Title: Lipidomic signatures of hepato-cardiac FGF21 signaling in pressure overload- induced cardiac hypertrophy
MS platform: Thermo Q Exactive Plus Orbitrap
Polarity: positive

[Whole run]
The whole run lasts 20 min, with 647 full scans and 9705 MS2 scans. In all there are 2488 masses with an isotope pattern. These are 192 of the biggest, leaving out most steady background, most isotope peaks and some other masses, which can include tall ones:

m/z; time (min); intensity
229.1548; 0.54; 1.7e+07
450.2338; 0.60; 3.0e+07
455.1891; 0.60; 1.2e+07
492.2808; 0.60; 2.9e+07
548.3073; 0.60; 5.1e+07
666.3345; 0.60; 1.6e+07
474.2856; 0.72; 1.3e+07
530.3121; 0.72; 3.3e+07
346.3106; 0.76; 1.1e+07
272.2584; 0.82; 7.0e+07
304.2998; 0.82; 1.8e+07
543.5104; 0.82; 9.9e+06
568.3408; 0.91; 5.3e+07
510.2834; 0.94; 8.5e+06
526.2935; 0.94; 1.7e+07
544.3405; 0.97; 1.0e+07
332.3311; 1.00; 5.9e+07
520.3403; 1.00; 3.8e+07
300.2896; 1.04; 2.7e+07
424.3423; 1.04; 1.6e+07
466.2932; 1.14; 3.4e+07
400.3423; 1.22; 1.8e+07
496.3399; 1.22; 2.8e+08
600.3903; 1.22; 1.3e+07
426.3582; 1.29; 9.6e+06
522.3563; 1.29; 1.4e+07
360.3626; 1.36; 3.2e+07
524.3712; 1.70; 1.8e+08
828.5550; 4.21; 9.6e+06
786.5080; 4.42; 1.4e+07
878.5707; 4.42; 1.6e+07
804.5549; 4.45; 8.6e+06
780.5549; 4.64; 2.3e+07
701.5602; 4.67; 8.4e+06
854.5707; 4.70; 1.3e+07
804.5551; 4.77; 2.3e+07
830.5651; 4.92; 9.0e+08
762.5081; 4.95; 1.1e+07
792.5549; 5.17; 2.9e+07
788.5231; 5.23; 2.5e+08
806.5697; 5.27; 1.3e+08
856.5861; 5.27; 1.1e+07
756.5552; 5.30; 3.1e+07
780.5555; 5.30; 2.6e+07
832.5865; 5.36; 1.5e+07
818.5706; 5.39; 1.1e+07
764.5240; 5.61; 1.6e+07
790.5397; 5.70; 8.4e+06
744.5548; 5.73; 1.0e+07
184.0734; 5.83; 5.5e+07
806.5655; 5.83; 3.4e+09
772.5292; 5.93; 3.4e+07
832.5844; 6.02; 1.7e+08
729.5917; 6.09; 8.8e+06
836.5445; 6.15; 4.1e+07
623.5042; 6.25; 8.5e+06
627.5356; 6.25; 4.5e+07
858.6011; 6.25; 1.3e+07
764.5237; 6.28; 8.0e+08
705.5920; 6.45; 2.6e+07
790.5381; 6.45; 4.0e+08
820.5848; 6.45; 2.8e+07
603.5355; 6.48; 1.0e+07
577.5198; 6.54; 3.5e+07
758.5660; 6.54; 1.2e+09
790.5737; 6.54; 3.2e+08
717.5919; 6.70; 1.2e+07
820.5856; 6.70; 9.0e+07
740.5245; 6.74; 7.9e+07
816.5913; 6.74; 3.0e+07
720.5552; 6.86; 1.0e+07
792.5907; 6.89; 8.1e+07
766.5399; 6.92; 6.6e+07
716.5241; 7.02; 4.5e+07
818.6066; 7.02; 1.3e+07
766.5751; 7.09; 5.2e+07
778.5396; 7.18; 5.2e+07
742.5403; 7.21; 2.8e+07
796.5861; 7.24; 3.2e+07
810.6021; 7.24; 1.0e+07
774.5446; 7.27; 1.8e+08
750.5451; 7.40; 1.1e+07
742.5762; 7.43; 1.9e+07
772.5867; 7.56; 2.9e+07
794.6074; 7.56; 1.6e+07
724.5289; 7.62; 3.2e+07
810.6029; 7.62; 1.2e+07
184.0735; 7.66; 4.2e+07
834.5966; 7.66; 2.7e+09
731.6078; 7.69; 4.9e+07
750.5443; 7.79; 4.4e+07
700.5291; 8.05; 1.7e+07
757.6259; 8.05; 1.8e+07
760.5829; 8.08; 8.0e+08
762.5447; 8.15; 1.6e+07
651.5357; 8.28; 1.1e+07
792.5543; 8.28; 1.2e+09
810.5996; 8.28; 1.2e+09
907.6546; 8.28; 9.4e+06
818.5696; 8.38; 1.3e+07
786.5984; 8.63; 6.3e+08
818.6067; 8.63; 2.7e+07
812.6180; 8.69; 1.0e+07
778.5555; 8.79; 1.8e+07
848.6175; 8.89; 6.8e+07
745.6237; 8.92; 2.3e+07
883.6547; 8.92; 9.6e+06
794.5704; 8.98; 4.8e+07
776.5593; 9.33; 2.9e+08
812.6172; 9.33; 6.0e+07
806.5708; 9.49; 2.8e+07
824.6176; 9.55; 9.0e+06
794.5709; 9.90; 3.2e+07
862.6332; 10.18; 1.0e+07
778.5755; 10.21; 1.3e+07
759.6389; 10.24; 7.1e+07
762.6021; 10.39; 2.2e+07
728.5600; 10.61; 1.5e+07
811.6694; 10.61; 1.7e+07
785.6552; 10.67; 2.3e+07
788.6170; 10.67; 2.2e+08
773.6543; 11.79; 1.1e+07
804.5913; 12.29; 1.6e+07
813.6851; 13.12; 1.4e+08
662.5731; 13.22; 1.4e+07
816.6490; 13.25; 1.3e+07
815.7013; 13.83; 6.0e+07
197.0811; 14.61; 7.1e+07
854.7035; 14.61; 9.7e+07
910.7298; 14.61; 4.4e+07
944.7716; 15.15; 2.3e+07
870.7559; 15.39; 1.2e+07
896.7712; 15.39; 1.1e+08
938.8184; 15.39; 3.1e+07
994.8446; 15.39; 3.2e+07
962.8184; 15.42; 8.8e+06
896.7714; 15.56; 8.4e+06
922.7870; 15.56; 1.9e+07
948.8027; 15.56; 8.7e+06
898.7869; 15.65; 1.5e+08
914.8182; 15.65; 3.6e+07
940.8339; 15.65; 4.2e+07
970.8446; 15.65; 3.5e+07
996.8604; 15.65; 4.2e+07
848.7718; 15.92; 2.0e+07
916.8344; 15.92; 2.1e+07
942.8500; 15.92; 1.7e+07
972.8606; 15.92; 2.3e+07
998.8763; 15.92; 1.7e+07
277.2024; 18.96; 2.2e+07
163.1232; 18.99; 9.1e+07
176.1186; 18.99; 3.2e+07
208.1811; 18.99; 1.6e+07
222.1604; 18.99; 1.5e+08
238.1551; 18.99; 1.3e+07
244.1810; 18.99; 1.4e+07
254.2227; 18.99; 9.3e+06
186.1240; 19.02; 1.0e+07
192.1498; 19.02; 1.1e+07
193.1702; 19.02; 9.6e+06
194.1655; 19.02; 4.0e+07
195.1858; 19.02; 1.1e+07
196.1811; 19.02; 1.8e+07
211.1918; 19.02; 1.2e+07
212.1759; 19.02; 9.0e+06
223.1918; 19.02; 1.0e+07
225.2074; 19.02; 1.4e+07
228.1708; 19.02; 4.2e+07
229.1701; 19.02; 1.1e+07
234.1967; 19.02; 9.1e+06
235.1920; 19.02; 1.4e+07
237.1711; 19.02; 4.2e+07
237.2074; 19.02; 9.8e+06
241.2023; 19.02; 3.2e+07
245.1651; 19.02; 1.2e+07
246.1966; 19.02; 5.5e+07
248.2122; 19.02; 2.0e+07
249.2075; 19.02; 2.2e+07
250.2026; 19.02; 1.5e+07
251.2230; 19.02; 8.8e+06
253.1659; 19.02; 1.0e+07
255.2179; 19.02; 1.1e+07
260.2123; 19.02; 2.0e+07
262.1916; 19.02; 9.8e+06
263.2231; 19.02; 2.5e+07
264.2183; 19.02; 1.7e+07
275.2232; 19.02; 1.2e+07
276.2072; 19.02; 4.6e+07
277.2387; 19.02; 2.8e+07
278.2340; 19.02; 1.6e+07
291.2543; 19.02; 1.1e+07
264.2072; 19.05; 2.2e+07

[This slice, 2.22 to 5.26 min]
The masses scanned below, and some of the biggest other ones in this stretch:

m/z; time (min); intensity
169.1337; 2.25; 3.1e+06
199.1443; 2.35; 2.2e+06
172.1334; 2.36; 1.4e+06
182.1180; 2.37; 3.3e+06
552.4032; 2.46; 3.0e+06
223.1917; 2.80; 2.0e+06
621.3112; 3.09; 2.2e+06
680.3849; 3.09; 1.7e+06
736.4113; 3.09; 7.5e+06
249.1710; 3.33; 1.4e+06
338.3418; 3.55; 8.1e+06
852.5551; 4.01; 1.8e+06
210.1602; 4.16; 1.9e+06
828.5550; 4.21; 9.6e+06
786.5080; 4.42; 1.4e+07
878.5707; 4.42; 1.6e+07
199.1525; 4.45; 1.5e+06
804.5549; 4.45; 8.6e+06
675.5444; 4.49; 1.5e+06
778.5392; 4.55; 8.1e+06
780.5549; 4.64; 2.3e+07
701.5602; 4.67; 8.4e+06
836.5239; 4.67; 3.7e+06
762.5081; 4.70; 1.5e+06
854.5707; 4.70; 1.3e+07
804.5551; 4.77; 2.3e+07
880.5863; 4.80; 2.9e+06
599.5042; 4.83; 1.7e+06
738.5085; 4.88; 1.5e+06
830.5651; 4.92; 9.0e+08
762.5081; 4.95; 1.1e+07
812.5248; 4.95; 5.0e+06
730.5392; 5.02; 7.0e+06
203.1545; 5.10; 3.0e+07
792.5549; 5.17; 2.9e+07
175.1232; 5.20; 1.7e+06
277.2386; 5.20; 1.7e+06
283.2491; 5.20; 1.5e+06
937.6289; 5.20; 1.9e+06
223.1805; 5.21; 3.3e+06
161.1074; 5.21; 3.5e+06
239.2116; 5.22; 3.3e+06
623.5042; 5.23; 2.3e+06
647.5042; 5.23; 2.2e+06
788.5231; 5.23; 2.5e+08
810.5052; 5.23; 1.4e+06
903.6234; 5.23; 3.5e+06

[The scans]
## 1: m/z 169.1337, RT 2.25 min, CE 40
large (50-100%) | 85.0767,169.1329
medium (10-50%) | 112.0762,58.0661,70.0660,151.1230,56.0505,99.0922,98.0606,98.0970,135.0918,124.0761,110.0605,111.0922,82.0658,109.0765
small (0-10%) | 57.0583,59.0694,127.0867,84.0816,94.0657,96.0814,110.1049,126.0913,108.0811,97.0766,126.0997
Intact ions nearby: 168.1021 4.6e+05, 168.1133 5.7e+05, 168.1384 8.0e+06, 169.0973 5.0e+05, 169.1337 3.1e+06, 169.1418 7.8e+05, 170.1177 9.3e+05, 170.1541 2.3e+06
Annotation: Precursor loses H2O to 151.1230, C2H7N to 124.0761, C3H9N to 110.0605. Low-mass fragments fit 124.0761 C7H10NO+, 112.0762 C6H10NO+, 111.0922 C6H11N2+, 110.0605 C6H8NO+, 109.0765 C6H9N2+, 99.0922 C5H11N2+, 98.0970 C6H12N+, 98.0606 C5H8NO+, 96.0814 C6H10N+, 94.0657 C6H8N+, 85.0767 C4H9N2+, 84.0816 C5H10N+, 82.0658 C5H8N+, 70.0660 C4H8N+. Commonly read as 70.0660 (proline immonium), though other structures fit. No formula scored well. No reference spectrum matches.

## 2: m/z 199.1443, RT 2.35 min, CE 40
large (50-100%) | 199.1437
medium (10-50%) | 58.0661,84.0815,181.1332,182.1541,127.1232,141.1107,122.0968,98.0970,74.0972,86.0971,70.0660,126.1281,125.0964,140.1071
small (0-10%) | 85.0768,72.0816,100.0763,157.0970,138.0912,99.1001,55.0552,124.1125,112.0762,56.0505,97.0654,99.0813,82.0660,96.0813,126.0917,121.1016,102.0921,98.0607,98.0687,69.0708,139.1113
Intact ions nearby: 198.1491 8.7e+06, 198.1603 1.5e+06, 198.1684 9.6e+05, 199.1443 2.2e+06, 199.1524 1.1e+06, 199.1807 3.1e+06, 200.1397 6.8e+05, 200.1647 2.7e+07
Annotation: Composition C10H19N2O2+; not identified further.
Assigned peaks: 199.1437 = C10H19N2O2+ precursor | 157.0970 = C7H13N2O2+ loss of C3H6 | 140.1071 = C8H14NO+ loss of C2H5NO | 138.0912 = C8H12NO+ loss of C2H7NO | 127.1232 = C7H15N2+ loss of C3H4O2 | 126.1281 = C8H16N+ loss of C2H3NO2 | 126.0917 = C7H12NO+ loss of C3H7NO | 125.0964 = C8H13O+ loss of C2H6N2O | 124.1125 = C8H14N+ loss of C2H5NO2 | 121.1016 = C9H13+ loss of CH6N2O2 | 112.0762 = C6H10NO+ loss of C4H9NO | 102.0921 = C5H12NO+ loss of C5H7NO | 100.0763 = C5H10NO+ loss of C5H9NO | 99.0813 = C6H11O+ | 98.0970 = C6H12N+ | 98.0607 = C5H8NO+ | 97.0654 = C6H9O+ | 96.0813 = C6H10N+ | 86.0971 = C5H12N+ | 85.0768 = C4H9N2+ | 84.0815 = C5H10N+ | 82.0660 = C5H8N+ | 74.0972 = C4H12N+ | 72.0816 = C4H10N+ | 70.0660 = C4H8N+ | 69.0708 = C5H9+ | 58.0661 = C3H8N+ | 56.0505 = C3H6N+ | 55.0552 = C4H7+

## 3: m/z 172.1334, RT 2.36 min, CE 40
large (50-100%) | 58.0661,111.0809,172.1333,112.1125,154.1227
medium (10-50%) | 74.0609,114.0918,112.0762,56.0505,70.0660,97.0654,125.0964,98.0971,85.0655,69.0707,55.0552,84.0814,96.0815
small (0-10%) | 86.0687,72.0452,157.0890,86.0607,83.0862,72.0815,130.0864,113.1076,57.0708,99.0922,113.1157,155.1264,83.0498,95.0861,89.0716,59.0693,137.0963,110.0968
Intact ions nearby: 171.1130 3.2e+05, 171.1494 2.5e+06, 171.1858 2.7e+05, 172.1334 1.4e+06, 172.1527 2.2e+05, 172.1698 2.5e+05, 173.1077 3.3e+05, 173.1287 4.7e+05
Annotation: Composition C9H18NO2+; not identified further.
Assigned peaks: 172.1333 = C9H18NO2+ precursor | 154.1227 = C9H16NO+ loss of H2O | 137.0963 = C9H13O+ loss of H2O + NH3 | 130.0864 = C6H12NO2+ loss of C3H6 | 125.0964 = C8H13O+ loss of CH5NO | 114.0918 = C6H12NO+ loss of C3H6O | 112.1125 = C7H14N+ loss of C2H4O2 | 112.0762 = C6H10NO+ loss of C3H8O | 111.0809 = C7H11O+ loss of C2H7NO | 110.0968 = C7H12N+ loss of C2H6O2 | 98.0971 = C6H12N+ loss of C3H6O2 | 97.0654 = C6H9O+ loss of C3H9NO | 96.0815 = C6H10N+ loss of C3H8O2 | 95.0861 = C7H11+ loss of C2H7NO2 | 86.0607 = C4H8NO+ loss of C5H10O | 85.0655 = C5H9O+ loss of C4H9NO | 84.0814 = C5H10N+ loss of C4H8O2 | 83.0862 = C6H11+ loss of C3H7NO2 | 83.0498 = C5H7O+ loss of C4H11NO | 74.0609 = C3H8NO+ loss of C6H10O | 72.0815 = C4H10N+ | 72.0452 = C3H6NO+ | 70.0660 = C4H8N+ | 69.0707 = C5H9+ | 58.0661 = C3H8N+ | 57.0708 = C4H9+ | 56.0505 = C3H6N+ | 55.0552 = C4H7+

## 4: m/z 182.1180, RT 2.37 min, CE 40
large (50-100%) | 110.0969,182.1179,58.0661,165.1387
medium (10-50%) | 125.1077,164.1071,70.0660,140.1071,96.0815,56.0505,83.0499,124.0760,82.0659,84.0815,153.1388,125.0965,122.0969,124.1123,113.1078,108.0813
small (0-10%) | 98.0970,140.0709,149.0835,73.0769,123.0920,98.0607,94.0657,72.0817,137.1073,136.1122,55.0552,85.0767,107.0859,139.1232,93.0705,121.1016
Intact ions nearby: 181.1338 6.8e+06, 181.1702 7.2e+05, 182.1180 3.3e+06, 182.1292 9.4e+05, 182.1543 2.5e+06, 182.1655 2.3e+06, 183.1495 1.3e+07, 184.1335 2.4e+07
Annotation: Composition C10H16NO2+; not identified further.
Assigned peaks: 182.1179 = C10H16NO2+ precursor | 164.1071 = C10H14NO+ loss of H2O | 140.1071 = C8H14NO+ loss of C2H2O | 140.0709 = C7H10NO2+ loss of C3H6 | 136.1122 = C9H14N+ loss of CH2O2 | 125.0965 = C8H13O+ loss of C2H3NO | 124.1123 = C8H14N+ loss of C2H2O2 | 124.0760 = C7H10NO+ loss of C3H6O | 121.1016 = C9H13+ loss of CH3NO2 | 110.0969 = C7H12N+ loss of C3H4O2 | 108.0813 = C7H10N+ loss of C3H6O2 | 107.0859 = C8H11+ loss of C2H5NO2 | 98.0970 = C6H12N+ loss of C4H4O2 | 98.0607 = C5H8NO+ loss of C5H8O | 96.0815 = C6H10N+ loss of C4H6O2 | 94.0657 = C6H8N+ loss of C4H8O2 | 93.0705 = C7H9+ loss of C3H7NO2 | 84.0815 = C5H10N+ loss of C5H6O2 | 83.0499 = C5H7O+ loss of C5H9NO | 82.0659 = C5H8N+ | 72.0817 = C4H10N+ | 70.0660 = C4H8N+ | 58.0661 = C3H8N+ | 56.0505 = C3H6N+ | 55.0552 = C4H7+

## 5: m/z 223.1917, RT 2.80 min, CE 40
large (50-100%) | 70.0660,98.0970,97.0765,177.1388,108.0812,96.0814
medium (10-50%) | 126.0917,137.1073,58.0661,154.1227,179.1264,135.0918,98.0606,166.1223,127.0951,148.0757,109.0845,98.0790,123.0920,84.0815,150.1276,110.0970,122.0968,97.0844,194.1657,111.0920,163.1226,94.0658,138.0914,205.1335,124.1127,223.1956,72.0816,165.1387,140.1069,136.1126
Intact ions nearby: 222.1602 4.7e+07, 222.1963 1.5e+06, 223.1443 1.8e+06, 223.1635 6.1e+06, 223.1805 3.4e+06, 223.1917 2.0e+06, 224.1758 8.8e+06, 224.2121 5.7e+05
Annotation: Ion formula probably C12H23N4+. Another ion of the same compound would help confirm this. The spectrum may be mixed.
Assigned peaks: 194.1657 = C11H20N3+ loss of CH3N | 177.1388 = C11H17N2+ loss of CH6N2 | 166.1223 = C8H14N4+• | 165.1387 = C10H17N2+ loss of C2H6N2 | 150.1276 = C10H16N+ loss of C2H7N3 | 138.0914 = C6H10N4+• | 137.1073 = C8H13N2+ loss of C4H10N2 | 136.1126 = C9H14N+ loss of C3H9N3 | 124.1127 = C8H14N+ loss of C4H9N3 | 123.0920 = C7H11N2+ | 111.0920 = C6H11N2+ | 110.0970 = C7H12N+ | 108.0812 = C7H10N+ | 98.0970 = C6H12N+ | 97.0765 = C5H9N2+ | 96.0814 = C6H10N+ | 94.0658 = C6H8N+ | 84.0815 = C5H10N+ | 72.0816 = C4H10N+ | 70.0660 = C4H8N+ | 58.0661 = C3H8N+

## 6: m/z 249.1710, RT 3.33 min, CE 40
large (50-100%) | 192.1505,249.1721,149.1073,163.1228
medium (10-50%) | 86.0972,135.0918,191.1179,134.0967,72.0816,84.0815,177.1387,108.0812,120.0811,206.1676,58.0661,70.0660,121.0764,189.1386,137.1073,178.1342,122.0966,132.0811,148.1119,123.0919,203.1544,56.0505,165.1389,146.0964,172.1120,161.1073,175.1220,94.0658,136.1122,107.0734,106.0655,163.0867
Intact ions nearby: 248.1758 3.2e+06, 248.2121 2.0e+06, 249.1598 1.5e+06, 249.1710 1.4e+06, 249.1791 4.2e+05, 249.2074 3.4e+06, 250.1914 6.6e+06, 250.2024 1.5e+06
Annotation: Low-mass fragments fit 136.1122 C9H14N+, 132.0811 C9H10N+, 123.0919 C7H11N2+, 121.0764 C7H9N2+, 108.0812 C7H10N+, 106.0655 C7H8N+, 94.0658 C6H8N+, 86.0972 C5H12N+, 84.0815 C5H10N+, 72.0816 C4H10N+, 70.0660 C4H8N+. Commonly read as 86.0972 (leucine or isoleucine immonium), 84.0815 (lysine or pipecolate immonium), 70.0660 (proline immonium), though other structures fit. No formula scored well. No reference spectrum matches. The spectrum may be mixed.

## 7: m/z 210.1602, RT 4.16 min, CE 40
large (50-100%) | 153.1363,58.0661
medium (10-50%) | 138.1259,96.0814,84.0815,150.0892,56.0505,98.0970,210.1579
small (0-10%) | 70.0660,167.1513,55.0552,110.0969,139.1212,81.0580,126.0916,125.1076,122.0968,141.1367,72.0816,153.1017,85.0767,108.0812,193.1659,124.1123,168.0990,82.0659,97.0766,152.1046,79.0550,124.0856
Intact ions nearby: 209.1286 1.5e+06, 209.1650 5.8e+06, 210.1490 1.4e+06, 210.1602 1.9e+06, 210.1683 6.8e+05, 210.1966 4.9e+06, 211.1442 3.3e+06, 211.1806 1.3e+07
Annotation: Composition C11H20N3O+; not identified further. Another ion of the same compound would help confirm this. The spectrum may be mixed.

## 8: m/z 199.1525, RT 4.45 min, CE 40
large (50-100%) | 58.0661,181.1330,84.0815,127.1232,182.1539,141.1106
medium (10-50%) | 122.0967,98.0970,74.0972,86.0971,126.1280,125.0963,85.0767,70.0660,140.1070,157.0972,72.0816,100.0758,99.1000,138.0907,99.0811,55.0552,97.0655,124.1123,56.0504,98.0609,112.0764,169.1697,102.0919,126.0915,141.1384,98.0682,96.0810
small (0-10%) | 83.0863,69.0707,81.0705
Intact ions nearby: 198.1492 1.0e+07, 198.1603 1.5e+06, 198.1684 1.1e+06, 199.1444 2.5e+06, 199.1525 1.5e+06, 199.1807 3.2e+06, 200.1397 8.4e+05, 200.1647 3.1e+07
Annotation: Composition C11H20NO2+; not identified further. The selected precursor is its M+1 isotope peak. The spectrum may be mixed.

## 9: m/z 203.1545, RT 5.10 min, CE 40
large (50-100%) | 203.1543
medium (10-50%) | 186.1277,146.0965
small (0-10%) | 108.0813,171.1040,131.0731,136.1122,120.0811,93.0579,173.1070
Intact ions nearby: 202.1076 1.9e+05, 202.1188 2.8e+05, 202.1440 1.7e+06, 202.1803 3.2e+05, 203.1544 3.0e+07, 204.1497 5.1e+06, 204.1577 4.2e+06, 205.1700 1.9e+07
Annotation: Composition C13H19N2+; not identified further.
Assigned peaks: 203.1543 = C13H19N2+ precursor | 146.0965 = C10H12N+ loss of C3H7N | 136.1122 = C9H14N+ loss of C4H5N | 108.0813 = C7H10N+ loss of C6H9N

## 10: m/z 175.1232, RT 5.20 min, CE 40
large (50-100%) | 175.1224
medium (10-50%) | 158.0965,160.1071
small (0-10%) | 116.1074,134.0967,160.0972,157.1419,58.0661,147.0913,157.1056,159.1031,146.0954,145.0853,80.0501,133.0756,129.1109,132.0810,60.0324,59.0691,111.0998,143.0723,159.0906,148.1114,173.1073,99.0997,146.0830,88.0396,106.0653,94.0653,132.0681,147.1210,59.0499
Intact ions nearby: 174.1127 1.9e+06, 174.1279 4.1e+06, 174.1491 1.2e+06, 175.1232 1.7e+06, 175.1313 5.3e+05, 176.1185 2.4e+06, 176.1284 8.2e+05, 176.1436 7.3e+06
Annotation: Precursor loses NH3 to 158.0965, C2H4 to 147.0913. Low-mass fragments fit 132.0810 C9H10N+, 80.0501 C5H6N+. No formula scored well. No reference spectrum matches.

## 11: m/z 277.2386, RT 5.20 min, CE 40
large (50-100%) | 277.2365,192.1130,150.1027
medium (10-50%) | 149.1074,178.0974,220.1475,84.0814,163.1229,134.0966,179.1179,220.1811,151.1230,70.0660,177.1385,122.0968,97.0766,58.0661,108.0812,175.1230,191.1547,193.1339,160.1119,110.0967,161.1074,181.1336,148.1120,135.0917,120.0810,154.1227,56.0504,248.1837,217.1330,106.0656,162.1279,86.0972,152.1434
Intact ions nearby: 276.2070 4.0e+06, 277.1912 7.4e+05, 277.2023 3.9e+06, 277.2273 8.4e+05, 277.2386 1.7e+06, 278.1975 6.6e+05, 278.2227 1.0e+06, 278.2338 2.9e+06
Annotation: Low-mass fragments fit 110.0967 C7H12N+, 108.0812 C7H10N+, 106.0656 C7H8N+, 97.0766 C5H9N2+, 86.0972 C5H12N+, 84.0814 C5H10N+, 70.0660 C4H8N+. Commonly read as 86.0972 (leucine or isoleucine immonium), 84.0814 (lysine or pipecolate immonium), 70.0660 (proline immonium), though other structures fit. No formula scored well. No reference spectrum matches. The spectrum may be mixed.

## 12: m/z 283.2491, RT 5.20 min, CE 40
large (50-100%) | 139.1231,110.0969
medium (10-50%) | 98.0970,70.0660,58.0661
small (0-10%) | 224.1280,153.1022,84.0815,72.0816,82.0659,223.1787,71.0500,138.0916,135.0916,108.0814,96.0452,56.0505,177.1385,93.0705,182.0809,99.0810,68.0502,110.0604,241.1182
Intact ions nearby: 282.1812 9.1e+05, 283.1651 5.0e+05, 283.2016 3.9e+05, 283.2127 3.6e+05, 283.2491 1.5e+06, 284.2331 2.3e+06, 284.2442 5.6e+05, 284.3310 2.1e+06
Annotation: Low-mass fragments fit 110.0969 C7H12N+, 108.0814 C7H10N+, 98.0970 C6H12N+, 96.0452 C5H6NO+, 84.0815 C5H10N+, 82.0659 C5H8N+, 72.0816 C4H10N+, 71.0500 C4H7O+, 70.0660 C4H8N+. No formula scored well. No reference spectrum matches. The spectrum may be mixed.

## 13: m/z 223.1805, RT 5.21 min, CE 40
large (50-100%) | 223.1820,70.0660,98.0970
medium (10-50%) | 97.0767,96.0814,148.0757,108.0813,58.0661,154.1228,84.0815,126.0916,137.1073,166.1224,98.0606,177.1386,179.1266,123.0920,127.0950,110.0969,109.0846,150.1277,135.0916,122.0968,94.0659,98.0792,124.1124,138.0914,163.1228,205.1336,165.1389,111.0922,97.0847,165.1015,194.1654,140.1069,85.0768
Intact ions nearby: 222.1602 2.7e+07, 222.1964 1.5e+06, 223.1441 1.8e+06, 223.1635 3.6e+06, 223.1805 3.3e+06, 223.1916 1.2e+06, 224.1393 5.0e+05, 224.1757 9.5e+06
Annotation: Ion formula probably C13H23N2O+. Another ion of the same compound would help confirm this. The spectrum may be mixed.
Assigned peaks: 223.1820 = C13H23N2O+ precursor | 177.1386 = C11H17N2+ loss of C2H6O | 165.1389 = C10H17N2+ loss of C3H6O | 163.1228 = C10H15N2+ loss of C3H8O | 154.1228 = C9H16NO+ loss of C4H7N | 150.1277 = C10H16N+ loss of C3H7NO | 140.1069 = C8H14NO+ loss of C5H9N | 138.0914 = C8H12NO+ loss of C5H11N | 137.1073 = C8H13N2+ loss of C5H10O | 126.0916 = C7H12NO+ loss of C6H11N | 124.1124 = C8H14N+ loss of C5H9NO | 123.0920 = C7H11N2+ | 111.0922 = C6H11N2+ | 110.0969 = C7H12N+ | 108.0813 = C7H10N+ | 98.0970 = C6H12N+ | 98.0606 = C5H8NO+ | 97.0767 = C5H9N2+ | 96.0814 = C6H10N+ | 94.0659 = C6H8N+ | 85.0768 = C4H9N2+ | 84.0815 = C5H10N+ | 70.0660 = C4H8N+ | 58.0661 = C3H8N+

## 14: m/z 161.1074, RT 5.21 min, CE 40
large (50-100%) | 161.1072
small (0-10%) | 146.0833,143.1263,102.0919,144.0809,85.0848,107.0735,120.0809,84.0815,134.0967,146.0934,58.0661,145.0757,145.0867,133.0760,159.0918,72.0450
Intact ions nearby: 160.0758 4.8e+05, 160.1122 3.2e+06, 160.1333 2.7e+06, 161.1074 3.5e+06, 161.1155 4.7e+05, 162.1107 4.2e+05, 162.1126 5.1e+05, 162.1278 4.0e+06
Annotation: Ion formula probably C10H13N2+. This spectrum alone may not be enough to confirm it.

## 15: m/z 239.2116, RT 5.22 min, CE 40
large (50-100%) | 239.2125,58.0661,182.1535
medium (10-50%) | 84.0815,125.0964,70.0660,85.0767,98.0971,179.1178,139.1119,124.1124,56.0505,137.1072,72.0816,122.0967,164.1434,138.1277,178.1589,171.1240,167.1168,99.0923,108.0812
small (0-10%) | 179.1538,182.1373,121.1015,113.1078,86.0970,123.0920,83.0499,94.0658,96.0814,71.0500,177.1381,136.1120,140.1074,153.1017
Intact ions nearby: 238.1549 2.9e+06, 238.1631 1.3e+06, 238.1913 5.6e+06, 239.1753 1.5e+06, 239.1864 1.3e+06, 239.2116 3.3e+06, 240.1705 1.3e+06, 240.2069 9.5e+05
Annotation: Ion formula probably C14H27N2O+. This spectrum alone may not be enough to confirm it. The spectrum may be mixed.
Assigned peaks: 239.2125 = C14H27N2O+ precursor | 164.1434 = C11H18N+ loss of C3H9NO | 140.1074 = C8H14NO+ loss of C6H13N | 139.1119 = C9H15O+ | 138.1277 = C9H16N+ | 137.1072 = C8H13N2+ | 136.1120 = C9H14N+ | 125.0964 = C8H13O+ | 124.1124 = C8H14N+ | 123.0920 = C7H11N2+ | 121.1015 = C9H13+ | 113.1078 = C6H13N2+ | 108.0812 = C7H10N+ | 99.0923 = C5H11N2+ | 98.0971 = C6H12N+ | 96.0814 = C6H10N+ | 94.0658 = C6H8N+ | 86.0970 = C5H12N+ | 85.0767 = C4H9N2+ | 84.0815 = C5H10N+ | 83.0499 = C5H7O+ | 72.0816 = C4H10N+ | 71.0500 = C4H7O+ | 70.0660 = C4H8N+ | 58.0661 = C3H8N+ | 56.0505 = C3H6N+

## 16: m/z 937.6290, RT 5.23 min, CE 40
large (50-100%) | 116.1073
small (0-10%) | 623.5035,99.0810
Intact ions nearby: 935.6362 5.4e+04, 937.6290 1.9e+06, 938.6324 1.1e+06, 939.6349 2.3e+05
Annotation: Low-mass fragments fit 116.1073 C6H14NO+, 99.0810 C6H11O+. No formula scored well. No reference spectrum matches.

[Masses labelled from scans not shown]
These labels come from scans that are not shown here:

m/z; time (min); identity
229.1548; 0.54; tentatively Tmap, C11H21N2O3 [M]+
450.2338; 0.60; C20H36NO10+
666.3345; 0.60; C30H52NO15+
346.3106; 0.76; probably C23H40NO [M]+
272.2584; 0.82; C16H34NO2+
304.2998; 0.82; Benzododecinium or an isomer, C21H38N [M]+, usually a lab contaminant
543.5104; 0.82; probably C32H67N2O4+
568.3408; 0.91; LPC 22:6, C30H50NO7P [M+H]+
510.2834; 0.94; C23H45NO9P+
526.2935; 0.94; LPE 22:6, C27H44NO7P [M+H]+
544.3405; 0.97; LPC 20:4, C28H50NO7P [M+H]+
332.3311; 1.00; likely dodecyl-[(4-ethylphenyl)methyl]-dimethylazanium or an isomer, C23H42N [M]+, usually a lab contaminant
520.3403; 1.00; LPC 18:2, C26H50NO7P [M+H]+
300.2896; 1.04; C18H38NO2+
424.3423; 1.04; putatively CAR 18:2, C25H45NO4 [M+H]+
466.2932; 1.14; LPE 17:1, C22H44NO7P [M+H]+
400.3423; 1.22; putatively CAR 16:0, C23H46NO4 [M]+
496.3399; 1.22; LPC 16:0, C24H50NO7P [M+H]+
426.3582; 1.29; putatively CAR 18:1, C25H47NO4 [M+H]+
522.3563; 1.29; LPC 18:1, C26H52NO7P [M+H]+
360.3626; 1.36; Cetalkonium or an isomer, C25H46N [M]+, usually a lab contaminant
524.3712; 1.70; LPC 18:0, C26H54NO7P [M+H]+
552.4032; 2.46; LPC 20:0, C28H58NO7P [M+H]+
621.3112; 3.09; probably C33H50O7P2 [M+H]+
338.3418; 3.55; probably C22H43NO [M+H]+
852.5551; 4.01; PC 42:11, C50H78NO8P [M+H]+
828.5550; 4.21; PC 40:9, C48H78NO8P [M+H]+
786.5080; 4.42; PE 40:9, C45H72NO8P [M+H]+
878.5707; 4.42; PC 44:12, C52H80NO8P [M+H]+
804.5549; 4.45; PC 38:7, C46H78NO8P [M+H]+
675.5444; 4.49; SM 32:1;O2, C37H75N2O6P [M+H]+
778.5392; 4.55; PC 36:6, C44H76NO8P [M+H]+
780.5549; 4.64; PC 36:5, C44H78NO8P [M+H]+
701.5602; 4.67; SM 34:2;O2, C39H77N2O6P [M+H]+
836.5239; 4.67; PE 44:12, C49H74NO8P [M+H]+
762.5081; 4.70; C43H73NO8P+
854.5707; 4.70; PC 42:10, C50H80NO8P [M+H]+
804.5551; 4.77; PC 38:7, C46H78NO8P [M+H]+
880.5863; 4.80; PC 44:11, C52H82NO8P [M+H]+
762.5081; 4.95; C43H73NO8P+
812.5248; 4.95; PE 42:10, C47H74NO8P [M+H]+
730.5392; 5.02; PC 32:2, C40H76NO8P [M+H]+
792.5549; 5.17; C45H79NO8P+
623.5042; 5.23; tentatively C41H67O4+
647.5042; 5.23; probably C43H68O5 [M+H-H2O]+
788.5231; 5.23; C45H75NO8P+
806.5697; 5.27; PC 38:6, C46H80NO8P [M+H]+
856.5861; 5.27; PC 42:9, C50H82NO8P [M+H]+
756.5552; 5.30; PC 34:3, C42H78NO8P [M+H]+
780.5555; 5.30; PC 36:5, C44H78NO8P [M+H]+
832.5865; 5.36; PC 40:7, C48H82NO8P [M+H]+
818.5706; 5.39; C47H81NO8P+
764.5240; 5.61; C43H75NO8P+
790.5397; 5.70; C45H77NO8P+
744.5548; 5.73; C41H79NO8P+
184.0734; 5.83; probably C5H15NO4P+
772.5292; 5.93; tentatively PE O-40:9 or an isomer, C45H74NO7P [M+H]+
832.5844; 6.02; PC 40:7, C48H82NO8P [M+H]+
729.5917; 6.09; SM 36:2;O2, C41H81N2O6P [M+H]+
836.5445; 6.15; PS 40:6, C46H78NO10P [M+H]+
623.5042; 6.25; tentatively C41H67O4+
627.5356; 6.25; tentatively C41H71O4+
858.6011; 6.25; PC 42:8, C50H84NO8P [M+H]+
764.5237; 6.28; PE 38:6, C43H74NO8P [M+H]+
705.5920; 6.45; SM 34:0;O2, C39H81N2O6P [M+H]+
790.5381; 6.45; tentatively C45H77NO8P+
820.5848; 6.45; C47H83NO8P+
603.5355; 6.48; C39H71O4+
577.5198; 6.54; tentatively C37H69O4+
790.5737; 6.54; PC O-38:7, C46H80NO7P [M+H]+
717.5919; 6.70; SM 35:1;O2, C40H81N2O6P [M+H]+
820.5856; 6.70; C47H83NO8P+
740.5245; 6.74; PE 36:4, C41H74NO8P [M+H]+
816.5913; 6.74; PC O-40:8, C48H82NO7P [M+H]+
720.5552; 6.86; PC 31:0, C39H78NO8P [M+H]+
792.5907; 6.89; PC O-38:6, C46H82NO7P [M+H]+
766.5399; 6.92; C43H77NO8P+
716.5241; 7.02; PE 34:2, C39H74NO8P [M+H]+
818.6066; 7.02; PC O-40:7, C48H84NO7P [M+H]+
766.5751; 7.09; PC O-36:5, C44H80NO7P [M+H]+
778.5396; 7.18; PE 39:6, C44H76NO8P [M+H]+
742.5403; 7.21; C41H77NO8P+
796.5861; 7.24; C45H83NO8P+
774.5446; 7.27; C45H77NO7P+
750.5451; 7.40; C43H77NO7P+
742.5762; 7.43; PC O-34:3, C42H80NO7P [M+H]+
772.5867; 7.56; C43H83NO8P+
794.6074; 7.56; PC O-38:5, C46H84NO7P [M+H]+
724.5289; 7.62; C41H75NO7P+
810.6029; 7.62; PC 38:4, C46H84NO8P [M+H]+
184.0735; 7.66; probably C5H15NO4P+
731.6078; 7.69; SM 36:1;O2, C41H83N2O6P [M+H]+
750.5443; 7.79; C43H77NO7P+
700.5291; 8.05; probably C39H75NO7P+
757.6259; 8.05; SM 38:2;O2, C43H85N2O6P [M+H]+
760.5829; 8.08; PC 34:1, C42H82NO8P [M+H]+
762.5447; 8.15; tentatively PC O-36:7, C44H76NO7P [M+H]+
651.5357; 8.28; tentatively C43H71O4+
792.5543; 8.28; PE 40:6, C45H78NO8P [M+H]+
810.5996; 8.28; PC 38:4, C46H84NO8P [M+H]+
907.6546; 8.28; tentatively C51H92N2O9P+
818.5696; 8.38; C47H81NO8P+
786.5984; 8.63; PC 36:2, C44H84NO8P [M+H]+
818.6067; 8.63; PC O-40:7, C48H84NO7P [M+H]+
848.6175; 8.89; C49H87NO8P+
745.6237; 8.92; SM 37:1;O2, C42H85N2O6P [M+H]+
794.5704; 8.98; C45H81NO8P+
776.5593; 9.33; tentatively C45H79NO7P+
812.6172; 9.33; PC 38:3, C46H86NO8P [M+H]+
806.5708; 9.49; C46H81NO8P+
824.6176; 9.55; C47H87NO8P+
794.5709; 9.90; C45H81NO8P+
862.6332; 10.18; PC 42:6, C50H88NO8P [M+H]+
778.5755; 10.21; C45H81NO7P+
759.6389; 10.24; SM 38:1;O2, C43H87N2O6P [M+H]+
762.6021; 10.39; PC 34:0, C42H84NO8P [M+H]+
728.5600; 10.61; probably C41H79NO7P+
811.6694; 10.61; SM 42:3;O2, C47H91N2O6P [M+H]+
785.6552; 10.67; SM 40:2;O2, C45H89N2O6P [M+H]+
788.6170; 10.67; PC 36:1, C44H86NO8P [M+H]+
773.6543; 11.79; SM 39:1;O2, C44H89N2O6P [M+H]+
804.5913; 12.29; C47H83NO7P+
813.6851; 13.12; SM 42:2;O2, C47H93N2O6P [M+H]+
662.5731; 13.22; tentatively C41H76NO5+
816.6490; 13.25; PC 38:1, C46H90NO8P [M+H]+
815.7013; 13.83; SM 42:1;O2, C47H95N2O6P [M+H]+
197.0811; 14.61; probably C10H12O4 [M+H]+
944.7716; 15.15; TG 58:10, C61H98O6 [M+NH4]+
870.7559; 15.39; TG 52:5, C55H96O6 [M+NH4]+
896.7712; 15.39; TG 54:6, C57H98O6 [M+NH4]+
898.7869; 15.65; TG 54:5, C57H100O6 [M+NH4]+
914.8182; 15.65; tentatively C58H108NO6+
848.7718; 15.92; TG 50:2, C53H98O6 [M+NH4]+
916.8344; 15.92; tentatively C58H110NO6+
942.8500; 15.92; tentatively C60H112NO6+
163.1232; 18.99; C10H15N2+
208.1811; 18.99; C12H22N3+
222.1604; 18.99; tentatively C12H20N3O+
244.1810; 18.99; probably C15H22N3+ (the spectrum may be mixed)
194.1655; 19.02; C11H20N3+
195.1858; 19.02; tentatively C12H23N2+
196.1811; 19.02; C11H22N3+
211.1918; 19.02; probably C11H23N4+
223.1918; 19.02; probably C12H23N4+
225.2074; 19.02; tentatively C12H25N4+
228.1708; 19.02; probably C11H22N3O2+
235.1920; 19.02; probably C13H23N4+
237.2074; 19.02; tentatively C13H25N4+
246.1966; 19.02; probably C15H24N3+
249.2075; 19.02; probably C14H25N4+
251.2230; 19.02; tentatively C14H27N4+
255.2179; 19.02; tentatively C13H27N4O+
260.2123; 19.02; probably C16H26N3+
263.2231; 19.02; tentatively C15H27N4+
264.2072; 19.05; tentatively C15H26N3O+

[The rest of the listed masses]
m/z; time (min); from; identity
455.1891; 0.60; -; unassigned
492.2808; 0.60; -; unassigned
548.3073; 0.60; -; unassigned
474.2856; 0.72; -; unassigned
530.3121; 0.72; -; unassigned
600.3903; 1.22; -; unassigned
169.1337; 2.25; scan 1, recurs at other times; unassigned (perhaps background, or a peak's tail)
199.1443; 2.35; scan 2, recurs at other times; C10H19N2O2+ (perhaps background, or a peak's tail)
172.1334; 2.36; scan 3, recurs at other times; C9H18NO2+ (perhaps background, or a peak's tail)
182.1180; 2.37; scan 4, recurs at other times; C10H16NO2+ (perhaps background, or a peak's tail)
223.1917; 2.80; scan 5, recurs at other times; tentatively C12H23N4+ (the spectrum may be mixed) (perhaps background, or a peak's tail)
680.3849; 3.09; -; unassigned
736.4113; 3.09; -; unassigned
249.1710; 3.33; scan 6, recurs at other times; unassigned (perhaps background, or a peak's tail)
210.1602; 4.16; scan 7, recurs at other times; probably C11H20N3O+ (the spectrum may be mixed) (perhaps background, or a peak's tail)
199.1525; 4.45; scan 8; perhaps an isotope peak of C11H20NO2+
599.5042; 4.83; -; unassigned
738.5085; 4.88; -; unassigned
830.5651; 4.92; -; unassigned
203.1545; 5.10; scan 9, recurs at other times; C13H19N2+ (perhaps background, or a peak's tail)
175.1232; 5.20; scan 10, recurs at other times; unassigned (perhaps background, or a peak's tail)
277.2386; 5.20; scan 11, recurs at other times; unassigned (perhaps background, or a peak's tail)
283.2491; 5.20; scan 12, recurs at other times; unassigned (perhaps background, or a peak's tail)
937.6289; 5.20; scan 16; unassigned
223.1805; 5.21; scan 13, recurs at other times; tentatively C13H23N2O+ (the spectrum may be mixed) (perhaps background, or a peak's tail)
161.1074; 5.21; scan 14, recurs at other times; tentatively C10H13N2+ (perhaps background, or a peak's tail)
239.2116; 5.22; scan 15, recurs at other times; tentatively C14H27N2O+ (the spectrum may be mixed) (perhaps background, or a peak's tail)
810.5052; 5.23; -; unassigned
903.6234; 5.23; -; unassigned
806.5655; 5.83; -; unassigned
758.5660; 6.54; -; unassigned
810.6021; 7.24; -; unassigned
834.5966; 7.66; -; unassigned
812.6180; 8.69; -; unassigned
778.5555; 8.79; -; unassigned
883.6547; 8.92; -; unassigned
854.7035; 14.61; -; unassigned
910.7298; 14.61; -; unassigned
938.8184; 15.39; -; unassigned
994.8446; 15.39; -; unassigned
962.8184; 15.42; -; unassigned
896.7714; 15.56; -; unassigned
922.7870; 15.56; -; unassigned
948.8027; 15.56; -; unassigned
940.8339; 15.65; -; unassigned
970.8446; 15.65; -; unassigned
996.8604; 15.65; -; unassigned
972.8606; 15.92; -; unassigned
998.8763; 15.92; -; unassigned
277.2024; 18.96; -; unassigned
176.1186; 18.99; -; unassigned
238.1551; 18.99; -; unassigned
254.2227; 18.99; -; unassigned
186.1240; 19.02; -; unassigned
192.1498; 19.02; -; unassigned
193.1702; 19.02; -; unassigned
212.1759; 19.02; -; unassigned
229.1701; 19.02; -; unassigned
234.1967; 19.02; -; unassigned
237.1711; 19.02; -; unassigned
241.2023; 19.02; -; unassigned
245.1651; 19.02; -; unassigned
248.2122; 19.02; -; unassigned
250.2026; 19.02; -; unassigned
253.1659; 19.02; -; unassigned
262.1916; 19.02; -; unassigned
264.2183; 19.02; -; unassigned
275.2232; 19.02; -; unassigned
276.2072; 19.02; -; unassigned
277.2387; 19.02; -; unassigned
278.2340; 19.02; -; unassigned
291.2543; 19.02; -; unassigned